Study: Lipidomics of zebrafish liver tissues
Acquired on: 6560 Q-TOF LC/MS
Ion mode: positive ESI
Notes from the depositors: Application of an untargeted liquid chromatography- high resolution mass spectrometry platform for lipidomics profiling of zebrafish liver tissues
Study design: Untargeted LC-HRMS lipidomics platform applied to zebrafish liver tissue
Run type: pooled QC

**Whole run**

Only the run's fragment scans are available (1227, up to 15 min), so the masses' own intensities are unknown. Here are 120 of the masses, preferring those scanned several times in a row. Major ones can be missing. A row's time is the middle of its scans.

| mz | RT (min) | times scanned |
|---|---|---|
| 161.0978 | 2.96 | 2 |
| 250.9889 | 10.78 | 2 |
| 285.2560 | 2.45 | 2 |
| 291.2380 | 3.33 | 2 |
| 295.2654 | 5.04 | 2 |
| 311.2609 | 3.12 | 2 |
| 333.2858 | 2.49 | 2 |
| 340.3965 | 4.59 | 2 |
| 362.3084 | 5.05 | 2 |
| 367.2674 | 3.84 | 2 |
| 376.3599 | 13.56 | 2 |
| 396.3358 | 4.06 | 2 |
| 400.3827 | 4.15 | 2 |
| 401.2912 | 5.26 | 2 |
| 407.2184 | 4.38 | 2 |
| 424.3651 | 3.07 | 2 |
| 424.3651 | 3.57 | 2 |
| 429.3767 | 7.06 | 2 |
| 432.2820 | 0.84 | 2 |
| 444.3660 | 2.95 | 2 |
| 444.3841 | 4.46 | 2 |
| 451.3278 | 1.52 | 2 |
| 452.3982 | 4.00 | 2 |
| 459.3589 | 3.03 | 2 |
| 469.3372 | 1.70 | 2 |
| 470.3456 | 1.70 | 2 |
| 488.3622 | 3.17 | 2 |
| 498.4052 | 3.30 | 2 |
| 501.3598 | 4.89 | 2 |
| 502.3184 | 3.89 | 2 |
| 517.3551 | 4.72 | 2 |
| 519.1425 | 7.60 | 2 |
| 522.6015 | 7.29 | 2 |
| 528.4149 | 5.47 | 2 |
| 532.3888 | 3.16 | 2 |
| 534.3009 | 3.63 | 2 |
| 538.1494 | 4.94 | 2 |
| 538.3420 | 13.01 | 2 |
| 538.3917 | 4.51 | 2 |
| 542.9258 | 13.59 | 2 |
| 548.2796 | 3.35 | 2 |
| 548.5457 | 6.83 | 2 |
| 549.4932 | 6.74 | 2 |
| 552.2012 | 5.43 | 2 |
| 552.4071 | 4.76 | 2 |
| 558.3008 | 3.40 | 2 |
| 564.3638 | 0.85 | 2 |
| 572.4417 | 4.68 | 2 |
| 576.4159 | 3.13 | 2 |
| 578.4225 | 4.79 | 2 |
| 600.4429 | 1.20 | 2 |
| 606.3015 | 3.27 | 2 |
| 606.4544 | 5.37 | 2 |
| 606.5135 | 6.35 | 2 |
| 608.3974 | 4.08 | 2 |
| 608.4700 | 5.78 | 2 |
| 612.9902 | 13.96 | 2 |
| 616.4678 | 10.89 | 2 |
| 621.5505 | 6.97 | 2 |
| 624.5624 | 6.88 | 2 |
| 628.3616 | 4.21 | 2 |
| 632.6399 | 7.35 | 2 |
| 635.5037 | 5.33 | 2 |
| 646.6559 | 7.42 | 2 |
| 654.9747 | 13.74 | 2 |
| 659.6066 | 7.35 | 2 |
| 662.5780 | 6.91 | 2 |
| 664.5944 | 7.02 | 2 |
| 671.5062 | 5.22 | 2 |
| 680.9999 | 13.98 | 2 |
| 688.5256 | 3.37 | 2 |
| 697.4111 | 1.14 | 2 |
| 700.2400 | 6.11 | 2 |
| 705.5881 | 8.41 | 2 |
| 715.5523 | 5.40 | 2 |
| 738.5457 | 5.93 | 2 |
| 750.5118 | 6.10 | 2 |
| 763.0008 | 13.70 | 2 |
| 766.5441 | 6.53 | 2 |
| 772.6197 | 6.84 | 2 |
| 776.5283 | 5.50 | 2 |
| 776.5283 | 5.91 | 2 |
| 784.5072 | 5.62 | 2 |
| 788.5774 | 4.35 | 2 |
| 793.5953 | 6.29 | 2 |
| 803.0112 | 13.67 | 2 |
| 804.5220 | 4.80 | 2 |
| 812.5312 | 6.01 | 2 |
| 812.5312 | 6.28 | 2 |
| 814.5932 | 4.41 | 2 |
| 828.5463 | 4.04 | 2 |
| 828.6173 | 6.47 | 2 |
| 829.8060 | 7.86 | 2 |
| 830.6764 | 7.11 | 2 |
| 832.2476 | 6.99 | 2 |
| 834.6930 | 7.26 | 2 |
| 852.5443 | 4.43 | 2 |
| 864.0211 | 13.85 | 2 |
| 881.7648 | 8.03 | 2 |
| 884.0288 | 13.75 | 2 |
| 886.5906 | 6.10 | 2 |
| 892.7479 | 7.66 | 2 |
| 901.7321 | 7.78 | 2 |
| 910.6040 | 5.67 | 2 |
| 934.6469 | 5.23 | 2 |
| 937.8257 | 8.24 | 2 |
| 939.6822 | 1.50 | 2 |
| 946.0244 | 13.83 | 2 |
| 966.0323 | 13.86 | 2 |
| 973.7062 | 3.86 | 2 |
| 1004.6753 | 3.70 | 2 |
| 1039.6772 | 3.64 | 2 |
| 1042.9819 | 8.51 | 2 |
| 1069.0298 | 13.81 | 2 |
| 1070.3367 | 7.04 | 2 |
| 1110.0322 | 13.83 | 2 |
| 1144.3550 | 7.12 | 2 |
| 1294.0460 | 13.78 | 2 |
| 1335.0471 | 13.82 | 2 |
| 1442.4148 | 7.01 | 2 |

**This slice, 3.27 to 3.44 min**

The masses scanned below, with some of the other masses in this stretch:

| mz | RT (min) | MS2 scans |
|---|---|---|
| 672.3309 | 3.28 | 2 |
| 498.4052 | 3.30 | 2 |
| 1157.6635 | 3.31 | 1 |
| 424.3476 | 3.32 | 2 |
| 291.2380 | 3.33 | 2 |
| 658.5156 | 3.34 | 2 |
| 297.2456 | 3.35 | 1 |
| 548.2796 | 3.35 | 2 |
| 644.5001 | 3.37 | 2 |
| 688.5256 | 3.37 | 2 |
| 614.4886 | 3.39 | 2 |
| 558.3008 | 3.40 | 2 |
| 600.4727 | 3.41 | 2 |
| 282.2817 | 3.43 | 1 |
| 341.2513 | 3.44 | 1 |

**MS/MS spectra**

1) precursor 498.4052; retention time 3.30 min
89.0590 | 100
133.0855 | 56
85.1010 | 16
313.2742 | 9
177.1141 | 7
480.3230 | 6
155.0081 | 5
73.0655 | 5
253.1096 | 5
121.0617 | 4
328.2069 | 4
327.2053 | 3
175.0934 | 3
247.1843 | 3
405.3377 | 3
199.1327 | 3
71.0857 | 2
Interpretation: [M+NH4]+ of C25H52O8; a weak lead is CCCCCCCCCCCOCCOCCOCCOCCOCCOCCOCCO or something close to it. (p = 0.67). Likely class: Organooxygen compounds.
Annotated peaks: m/z 73.0655 C4H9O+; m/z 85.1010 C6H13+; m/z 89.0590 C4H9O2+; m/z 133.0855 C6H13O3+

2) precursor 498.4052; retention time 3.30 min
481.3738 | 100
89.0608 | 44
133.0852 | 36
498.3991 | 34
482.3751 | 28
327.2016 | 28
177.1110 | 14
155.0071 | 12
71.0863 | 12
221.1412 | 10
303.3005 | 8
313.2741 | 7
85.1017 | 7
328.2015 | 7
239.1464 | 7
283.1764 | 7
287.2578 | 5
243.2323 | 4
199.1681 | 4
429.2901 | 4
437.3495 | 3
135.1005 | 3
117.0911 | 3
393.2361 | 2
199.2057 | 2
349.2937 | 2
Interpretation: [M+NH4]+ of C25H52O8; a weak lead is CCCCCCCCCCCOCCOCCOCCOCCOCCOCCOCCO or something close to it. (p = 0.51). Likely class: Organooxygen compounds.
Annotated peaks: m/z 71.0863 C5H11+; m/z 85.1017 C6H13+; m/z 133.0852 C6H13O3+; m/z 177.1110 C8H17O4+; m/z 283.1764 C12H27O7+; m/z 327.2016 C14H31O8+ loss of C11H25N; m/z 481.3738 C25H53O8+ loss of NH3; m/z 498.3991 precursor

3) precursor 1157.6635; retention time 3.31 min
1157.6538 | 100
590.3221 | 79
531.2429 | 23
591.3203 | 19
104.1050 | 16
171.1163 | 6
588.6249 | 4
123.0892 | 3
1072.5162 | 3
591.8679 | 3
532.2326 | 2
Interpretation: Ion formula probably C60H100N2NaO14P2+. Another ion of the same compound would help confirm this. Much of the strong signal is not assigned to this ion.

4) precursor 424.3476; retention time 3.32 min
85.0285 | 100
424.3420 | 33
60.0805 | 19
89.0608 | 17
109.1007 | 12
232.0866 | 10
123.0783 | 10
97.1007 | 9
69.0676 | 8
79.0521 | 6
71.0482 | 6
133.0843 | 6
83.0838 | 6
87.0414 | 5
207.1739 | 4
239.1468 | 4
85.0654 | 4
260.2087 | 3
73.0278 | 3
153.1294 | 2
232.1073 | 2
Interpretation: The ion is C25H46NO4+. (p = 1.00). Likely class: Fatty Acyls.
Annotated peaks: m/z 60.0805 C3H10N+; m/z 71.0482 C4H7O+; m/z 85.0285 C4H5O2+; m/z 97.1007 C7H13+; m/z 109.1007 C8H13+; m/z 207.1739 C14H23O+; m/z 424.3420 precursor

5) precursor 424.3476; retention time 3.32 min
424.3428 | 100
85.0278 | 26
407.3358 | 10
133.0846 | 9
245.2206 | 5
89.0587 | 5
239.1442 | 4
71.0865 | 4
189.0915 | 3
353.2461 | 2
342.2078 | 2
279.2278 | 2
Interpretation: The ion is C25H46NO4+. A better scan would help confirm this. (p = 0.98).
Annotated peaks: m/z 71.0865 C5H11+; m/z 85.0278 C4H5O2+; m/z 189.0915 C12H13O2+; m/z 424.3428 precursor

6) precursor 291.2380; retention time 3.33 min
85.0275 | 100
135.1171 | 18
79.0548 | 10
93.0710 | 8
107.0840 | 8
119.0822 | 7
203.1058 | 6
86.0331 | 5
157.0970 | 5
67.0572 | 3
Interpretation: By mass alone: 79.0548 C6H7+.

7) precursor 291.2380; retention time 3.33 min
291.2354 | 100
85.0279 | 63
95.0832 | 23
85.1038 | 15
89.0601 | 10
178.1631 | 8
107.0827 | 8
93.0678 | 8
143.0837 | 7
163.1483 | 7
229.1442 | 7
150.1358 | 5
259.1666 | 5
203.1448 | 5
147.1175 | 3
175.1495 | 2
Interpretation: By mass alone: 89.0601 C4H9O2+, 85.0279 C4H5O2+.

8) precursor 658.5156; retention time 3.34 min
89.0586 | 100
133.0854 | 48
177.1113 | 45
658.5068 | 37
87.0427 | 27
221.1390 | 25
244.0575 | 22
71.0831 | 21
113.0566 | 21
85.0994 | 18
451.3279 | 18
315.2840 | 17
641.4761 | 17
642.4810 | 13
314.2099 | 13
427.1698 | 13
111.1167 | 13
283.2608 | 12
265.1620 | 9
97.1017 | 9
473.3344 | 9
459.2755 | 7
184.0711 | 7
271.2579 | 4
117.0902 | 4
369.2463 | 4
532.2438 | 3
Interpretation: [M+NH4]+ of C33H68O11; a weak lead is C13-Alcohol-10-ethoxylate, CCCCCCCCCCCCCOCCOCCOCCOCCOCCOCCOCCOCCOCCOCCO or something close to it. (p = 0.51).
Candidates for C33H68O11 [M+NH4]+, with the chance of each: C13-Alcohol-10-ethoxylate, CCCCCCCCCCCCCOCCOCCOCCOCCOCCOCCOCCOCCOCCOCCO: 0.41; CC(C)CCCCCCCCCCOCCOCCOCCOCCOCCOCCOCCOCCOCCOCCO: 0.05; something else: 0.54
Annotated peaks: m/z 89.0586 C4H9O2+; m/z 97.1017 C7H13+; m/z 111.1167 C8H15+; m/z 117.0902 C6H13O2+; m/z 133.0854 C6H13O3+; m/z 177.1113 C8H17O4+; m/z 221.1390 C10H21O5+; m/z 314.2099 C20H28NO2+; m/z 642.4810 C32H68NO11+ loss of CH4; m/z 658.5068 precursor

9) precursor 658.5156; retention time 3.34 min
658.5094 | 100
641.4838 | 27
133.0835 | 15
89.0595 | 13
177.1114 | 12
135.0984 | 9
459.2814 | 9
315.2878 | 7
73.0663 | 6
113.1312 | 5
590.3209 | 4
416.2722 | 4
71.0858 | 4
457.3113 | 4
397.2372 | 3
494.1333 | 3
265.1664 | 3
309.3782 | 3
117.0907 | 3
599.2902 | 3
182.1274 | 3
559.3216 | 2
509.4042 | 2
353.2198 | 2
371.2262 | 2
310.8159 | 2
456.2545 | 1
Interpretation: Likely formula C33H68O11 ([M+NH4]+, ion C33H72NO11+). (p = 0.75).
Candidates for C33H68O11 [M+NH4]+, with the chance of each: C13-Alcohol-10-ethoxylate, CCCCCCCCCCCCCOCCOCCOCCOCCOCCOCCOCCOCCOCCOCCO: 0.15; something else: 0.85
Annotated peaks: m/z 71.0858 C5H11+; m/z 89.0595 C4H9O2+; m/z 117.0907 C6H13O2+; m/z 177.1114 C8H17O4+; m/z 265.1664 C15H23NO3+•; m/z 315.2878 C19H39O3+; m/z 371.2262 C16H35O9+; m/z 459.2814 C20H43O11+ loss of C13H29N; m/z 509.4042 C27H57O8+ loss of C6H15NO3; m/z 641.4838 C33H69O11+ loss of NH3; m/z 658.5094 precursor

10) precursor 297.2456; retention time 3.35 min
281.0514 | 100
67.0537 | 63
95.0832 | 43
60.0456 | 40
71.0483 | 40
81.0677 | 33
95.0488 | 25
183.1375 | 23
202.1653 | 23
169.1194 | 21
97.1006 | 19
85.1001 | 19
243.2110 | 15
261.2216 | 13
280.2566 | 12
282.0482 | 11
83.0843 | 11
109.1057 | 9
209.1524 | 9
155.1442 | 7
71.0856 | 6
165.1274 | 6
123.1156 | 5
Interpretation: Likely formula C18H32O3 ([M+H]+, ion C18H33O3+). Much of the strong signal is not assigned to this ion.

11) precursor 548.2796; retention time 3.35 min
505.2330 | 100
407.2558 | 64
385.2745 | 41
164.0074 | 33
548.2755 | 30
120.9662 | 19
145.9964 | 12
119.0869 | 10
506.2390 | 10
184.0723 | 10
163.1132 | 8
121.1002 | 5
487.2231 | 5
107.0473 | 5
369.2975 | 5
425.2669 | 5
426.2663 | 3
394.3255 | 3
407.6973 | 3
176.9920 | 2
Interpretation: The ion is C27H44NNaO7P+. (p = 0.98).
Annotated peaks: m/z 107.0473 C5H8NaO+; m/z 121.1002 C9H13+; m/z 164.0074 C2H8NNaO4P+; m/z 385.2745 C25H37O3+ loss of C2H7NNaO4P; m/z 487.2231 C25H37NaO6P+ loss of C2H7NO; m/z 505.2330 C25H39NaO7P+ loss of C2H5N; m/z 548.2755 precursor

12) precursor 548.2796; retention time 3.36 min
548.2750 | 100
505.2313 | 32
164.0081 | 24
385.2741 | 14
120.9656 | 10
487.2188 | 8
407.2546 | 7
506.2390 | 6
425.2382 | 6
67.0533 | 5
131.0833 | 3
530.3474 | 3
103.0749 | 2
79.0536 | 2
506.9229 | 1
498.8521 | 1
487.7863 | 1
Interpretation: A weak lead: LPE 22:6, C27H44NO7P, [M+Na]+. (p = 0.64).
Annotated peaks: m/z 67.0533 C5H7+; m/z 79.0536 C6H7+; m/z 103.0749 C5H11O2+; m/z 164.0081 C2H8NNaO4P+; m/z 385.2741 C25H37O3+ loss of C2H7NNaO4P; m/z 407.2546 C25H36NaO3+ loss of C2H8NO4P; m/z 487.2188 C25H37NaO6P+ loss of C2H7NO; m/z 505.2313 C25H39NaO7P+ loss of C2H5N; m/z 506.2390 C25H40NaO7P+•; m/z 548.2750 precursor

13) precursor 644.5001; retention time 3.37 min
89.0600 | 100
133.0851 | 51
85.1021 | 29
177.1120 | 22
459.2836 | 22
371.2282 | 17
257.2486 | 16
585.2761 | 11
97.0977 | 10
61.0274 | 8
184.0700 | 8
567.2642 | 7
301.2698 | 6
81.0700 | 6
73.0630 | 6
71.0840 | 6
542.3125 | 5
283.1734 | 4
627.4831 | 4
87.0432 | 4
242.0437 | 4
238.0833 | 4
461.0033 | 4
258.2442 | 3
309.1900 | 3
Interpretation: [M+NH4]+ of C32H66O11; a weak lead is CCCCCCCCCCCCOCCOCCOCCOCCOCCOCCOCCOCCOCCOCCO or something close to it. (p = 0.62). Likely class: Organooxygen compounds.
Annotated peaks: m/z 61.0274 C2H5O2+; m/z 81.0700 C6H9+; m/z 85.1021 C6H13+; m/z 89.0600 C4H9O2+; m/z 133.0851 C6H13O3+; m/z 177.1120 C8H17O4+; m/z 257.2486 C16H33O2+; m/z 283.1734 C12H27O7+; m/z 371.2282 C16H35O9+

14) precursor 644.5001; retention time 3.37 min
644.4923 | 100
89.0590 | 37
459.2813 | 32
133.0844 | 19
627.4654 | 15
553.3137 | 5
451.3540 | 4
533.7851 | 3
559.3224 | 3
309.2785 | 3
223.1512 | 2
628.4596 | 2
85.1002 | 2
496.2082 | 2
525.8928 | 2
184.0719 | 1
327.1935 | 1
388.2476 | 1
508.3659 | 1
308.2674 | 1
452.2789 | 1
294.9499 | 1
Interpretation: Likely formula C32H66O11 ([M+NH4]+, ion C32H70NO11+). (p = 0.85). Likely class: Organooxygen compounds.
Candidates for C32H66O11 [M+NH4]+, with the chance of each: CCCCCCCCCCCCOCCOCCOCCOCCOCCOCCOCCOCCOCCOCCO: 0.26; CCCCCCCCCCC(C)OCCOCCOCCOCCOCCOCCOCCOCCOCCOCCO (in silico): 0.03; something else: 0.71
Annotated peaks: m/z 85.1002 C6H13+; m/z 89.0590 C4H9O2+; m/z 309.2785 C20H37O2+; m/z 459.2813 C20H43O11+ loss of C12H27N; m/z 627.4654 C32H67O11+ loss of NH3; m/z 628.4596 C31H66NO11+ loss of CH4; m/z 644.4923 precursor

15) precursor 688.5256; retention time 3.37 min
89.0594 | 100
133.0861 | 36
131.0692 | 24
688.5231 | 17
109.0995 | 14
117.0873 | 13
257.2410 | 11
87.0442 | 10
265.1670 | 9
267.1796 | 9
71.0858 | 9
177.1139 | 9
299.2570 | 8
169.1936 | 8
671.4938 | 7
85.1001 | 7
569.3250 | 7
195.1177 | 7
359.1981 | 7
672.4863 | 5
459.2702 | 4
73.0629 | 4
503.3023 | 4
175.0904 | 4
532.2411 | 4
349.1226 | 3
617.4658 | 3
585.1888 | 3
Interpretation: Likely formula C34H70O12 ([M+NH4]+, ion C34H74NO12+). (p = 0.75). Likely class: Organooxygen compounds.
Candidates for C34H70O12 [M+NH4]+, with the chance of each: CCCCCCCCCCCCOCCOCCOCCOCCOCCOCCOCCOCCOCCOCCOCCO: 0.20; something else: 0.80
Annotated peaks: m/z 71.0858 C5H11+; m/z 85.1001 C6H13+; m/z 87.0442 C4H7O2+; m/z 89.0594 C4H9O2+; m/z 131.0692 C6H11O3+; m/z 133.0861 C6H13O3+; m/z 195.1177 C15H15+; m/z 267.1796 C12H27O6+; m/z 299.2570 C18H35O3+; m/z 503.3023 C22H47O12+ loss of C12H27N; m/z 671.4938 C34H71O12+ loss of NH3; m/z 672.4863 C33H70NO12+ loss of CH4; m/z 688.5231 precursor

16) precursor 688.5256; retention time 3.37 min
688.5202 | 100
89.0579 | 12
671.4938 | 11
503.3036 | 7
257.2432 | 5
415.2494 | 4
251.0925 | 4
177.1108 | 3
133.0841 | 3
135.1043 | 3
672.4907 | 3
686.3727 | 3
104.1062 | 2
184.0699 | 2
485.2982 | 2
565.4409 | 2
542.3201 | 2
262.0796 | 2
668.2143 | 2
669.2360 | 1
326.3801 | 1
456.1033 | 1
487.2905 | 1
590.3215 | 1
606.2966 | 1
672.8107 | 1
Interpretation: The ion is C34H74NO12+. A better scan would help confirm this.

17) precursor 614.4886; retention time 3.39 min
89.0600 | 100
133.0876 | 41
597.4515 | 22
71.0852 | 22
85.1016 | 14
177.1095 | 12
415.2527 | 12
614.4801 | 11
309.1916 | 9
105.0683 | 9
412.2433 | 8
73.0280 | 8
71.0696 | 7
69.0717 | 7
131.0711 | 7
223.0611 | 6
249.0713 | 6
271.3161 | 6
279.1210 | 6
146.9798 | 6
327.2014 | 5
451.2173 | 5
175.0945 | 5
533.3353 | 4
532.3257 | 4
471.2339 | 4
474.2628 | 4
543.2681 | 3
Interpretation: Ion formula probably C31H68NO10+. (p = 0.84). Likely class: Organooxygen compounds.
Annotated peaks: m/z 71.0852 C5H11+; m/z 73.0280 C3H5O2+; m/z 85.1016 C6H13+; m/z 89.0600 C4H9O2+; m/z 131.0711 C6H11O3+; m/z 309.1916 C14H29O7+; m/z 327.2014 C14H31O8+; m/z 415.2527 C18H39O10+ loss of C13H29N; m/z 614.4801 precursor

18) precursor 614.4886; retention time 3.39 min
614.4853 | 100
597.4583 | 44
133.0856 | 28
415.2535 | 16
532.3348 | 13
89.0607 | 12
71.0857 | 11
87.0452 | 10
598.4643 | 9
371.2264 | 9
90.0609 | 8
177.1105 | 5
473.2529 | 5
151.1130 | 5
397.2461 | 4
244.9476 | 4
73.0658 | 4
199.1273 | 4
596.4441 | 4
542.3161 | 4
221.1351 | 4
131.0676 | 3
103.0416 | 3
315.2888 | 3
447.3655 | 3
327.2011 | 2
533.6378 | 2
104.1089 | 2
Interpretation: Likely formula C31H64O10 ([M+NH4]+, ion C31H68NO10+). A better scan would help confirm this. (p = 0.70).
Candidates for C31H64O10 [M+NH4]+, with the chance of each: CCCCCCCCCCCCCOCCOCCOCCOCCOCCOCCOCCOCCOCCO: 0.14; something else: 0.86
Annotated peaks: m/z 71.0857 C5H11+; m/z 133.0856 C6H13O3+; m/z 315.2888 C19H39O3+; m/z 327.2011 C14H31O8+; m/z 371.2264 C16H35O9+; m/z 415.2535 C18H39O10+ loss of C13H29N; m/z 597.4583 C31H65O10+ loss of NH3; m/z 614.4853 precursor

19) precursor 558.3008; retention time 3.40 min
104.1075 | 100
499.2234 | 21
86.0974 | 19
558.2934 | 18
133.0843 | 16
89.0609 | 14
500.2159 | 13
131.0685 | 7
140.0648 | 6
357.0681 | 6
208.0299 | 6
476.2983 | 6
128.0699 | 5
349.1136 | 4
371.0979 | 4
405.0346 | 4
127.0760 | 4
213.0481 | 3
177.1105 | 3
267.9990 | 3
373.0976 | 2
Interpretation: Probably LPC 18:2, C26H50NO7P, as [M+K]+. A better scan would help confirm this. (p = 0.75).
Annotated peaks: m/z 104.1075 C5H14NO+; m/z 128.0699 C6H10NO2+; m/z 499.2234 C23H41KO7P+ loss of C3H9N; m/z 500.2159 C22H40KNO7P+ loss of C4H10; m/z 558.2934 precursor

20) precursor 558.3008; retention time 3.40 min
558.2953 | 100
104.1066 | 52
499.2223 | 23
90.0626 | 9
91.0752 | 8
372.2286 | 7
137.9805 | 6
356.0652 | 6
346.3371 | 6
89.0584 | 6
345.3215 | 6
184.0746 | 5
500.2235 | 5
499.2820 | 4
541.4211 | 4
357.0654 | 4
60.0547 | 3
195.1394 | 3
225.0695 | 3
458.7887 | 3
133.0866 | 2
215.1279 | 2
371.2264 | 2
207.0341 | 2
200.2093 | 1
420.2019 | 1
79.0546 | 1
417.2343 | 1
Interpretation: Probably LPC 18:2, C26H50NO7P, as [M+K]+. A better scan would help confirm this. (p = 0.74).
Annotated peaks: m/z 91.0752 C4H11O2+; m/z 104.1066 C5H14NO+; m/z 215.1279 C11H19O4+; m/z 499.2223 C23H41KO7P+ loss of C3H9N; m/z 558.2953 precursor

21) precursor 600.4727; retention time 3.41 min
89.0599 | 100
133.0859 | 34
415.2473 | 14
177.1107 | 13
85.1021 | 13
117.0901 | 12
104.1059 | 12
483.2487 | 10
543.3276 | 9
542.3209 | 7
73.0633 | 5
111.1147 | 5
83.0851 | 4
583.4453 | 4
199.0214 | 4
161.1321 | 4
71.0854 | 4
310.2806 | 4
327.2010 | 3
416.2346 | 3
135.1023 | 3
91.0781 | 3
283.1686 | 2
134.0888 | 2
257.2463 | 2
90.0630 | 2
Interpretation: [M+NH4]+ of C30H62O10; a weak lead is Polidocanol, CCCCCCCCCCCCOCCOCCOCCOCCOCCOCCOCCOCCOCCO or something close to it. (p = 0.54).
Annotated peaks: m/z 83.0851 C6H11+; m/z 85.1021 C6H13+; m/z 89.0599 C4H9O2+; m/z 117.0901 C6H13O2+; m/z 133.0859 C6H13O3+

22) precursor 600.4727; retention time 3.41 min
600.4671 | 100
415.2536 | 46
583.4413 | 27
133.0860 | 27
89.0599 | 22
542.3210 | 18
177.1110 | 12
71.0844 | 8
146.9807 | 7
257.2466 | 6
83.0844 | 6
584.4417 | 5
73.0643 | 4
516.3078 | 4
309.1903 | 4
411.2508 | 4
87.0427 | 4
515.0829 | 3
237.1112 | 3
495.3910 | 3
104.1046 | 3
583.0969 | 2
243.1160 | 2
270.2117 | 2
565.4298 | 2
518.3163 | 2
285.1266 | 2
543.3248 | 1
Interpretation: [M+NH4]+ of C30H62O10; a weak lead is Polidocanol, CCCCCCCCCCCCOCCOCCOCCOCCOCCOCCOCCOCCOCCO or something close to it. (p = 0.65). Likely class: Organooxygen compounds. A better scan would help confirm this.
Annotated peaks: m/z 71.0844 C5H11+; m/z 73.0643 C4H9O+; m/z 83.0844 C6H11+; m/z 89.0599 C4H9O2+; m/z 133.0860 C6H13O3+; m/z 177.1110 C8H17O4+; m/z 237.1112 C13H17O4+; m/z 257.2466 C16H33O2+; m/z 309.1903 C14H29O7+; m/z 415.2536 C18H39O10+ loss of C12H27N; m/z 583.4413 C30H63O10+ loss of NH3; m/z 600.4671 precursor

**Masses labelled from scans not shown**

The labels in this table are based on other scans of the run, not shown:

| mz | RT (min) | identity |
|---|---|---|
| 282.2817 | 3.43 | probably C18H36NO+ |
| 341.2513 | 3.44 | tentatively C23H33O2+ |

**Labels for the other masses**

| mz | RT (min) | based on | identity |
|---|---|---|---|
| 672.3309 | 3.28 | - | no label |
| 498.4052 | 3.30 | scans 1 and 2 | tentatively CCCCCCCCCCCOCCOCCOCCOCCOCCOCCOCCO or an isomer, C25H52O8 [M+NH4]+, usually a lab contaminant |
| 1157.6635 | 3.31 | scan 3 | tentatively C60H100N2NaO14P2+ (the spectrum may be mixed) |
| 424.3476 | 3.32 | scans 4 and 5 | C25H46NO4+ |
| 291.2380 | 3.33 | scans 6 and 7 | no label |
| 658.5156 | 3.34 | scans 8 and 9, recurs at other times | tentatively C13-Alcohol-10-ethoxylate or an isomer, C33H68O11 [M+NH4]+, usually a lab contaminant (perhaps background, or a peak's tail) |
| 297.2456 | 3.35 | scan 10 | probably C18H32O3 [M+H]+ (the spectrum may be mixed) |
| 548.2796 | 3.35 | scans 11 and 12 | tentatively LPE 22:6, C27H44NO7P [M+Na]+ |
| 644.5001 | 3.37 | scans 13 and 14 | tentatively CCCCCCCCCCCCOCCOCCOCCOCCOCCOCCOCCOCCOCCOCCO or an isomer, C32H66O11 [M+NH4]+, usually a lab contaminant |
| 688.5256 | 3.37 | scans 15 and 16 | probably C34H70O12 [M+NH4]+ |
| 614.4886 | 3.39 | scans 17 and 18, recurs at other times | probably C31H64O10 [M+NH4]+ (perhaps background, or a peak's tail) |
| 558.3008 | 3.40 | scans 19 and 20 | likely LPC 18:2, C26H50NO7P [M+K]+ |
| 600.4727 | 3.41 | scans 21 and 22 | tentatively Polidocanol or an isomer, C30H62O10 [M+NH4]+, usually a lab contaminant |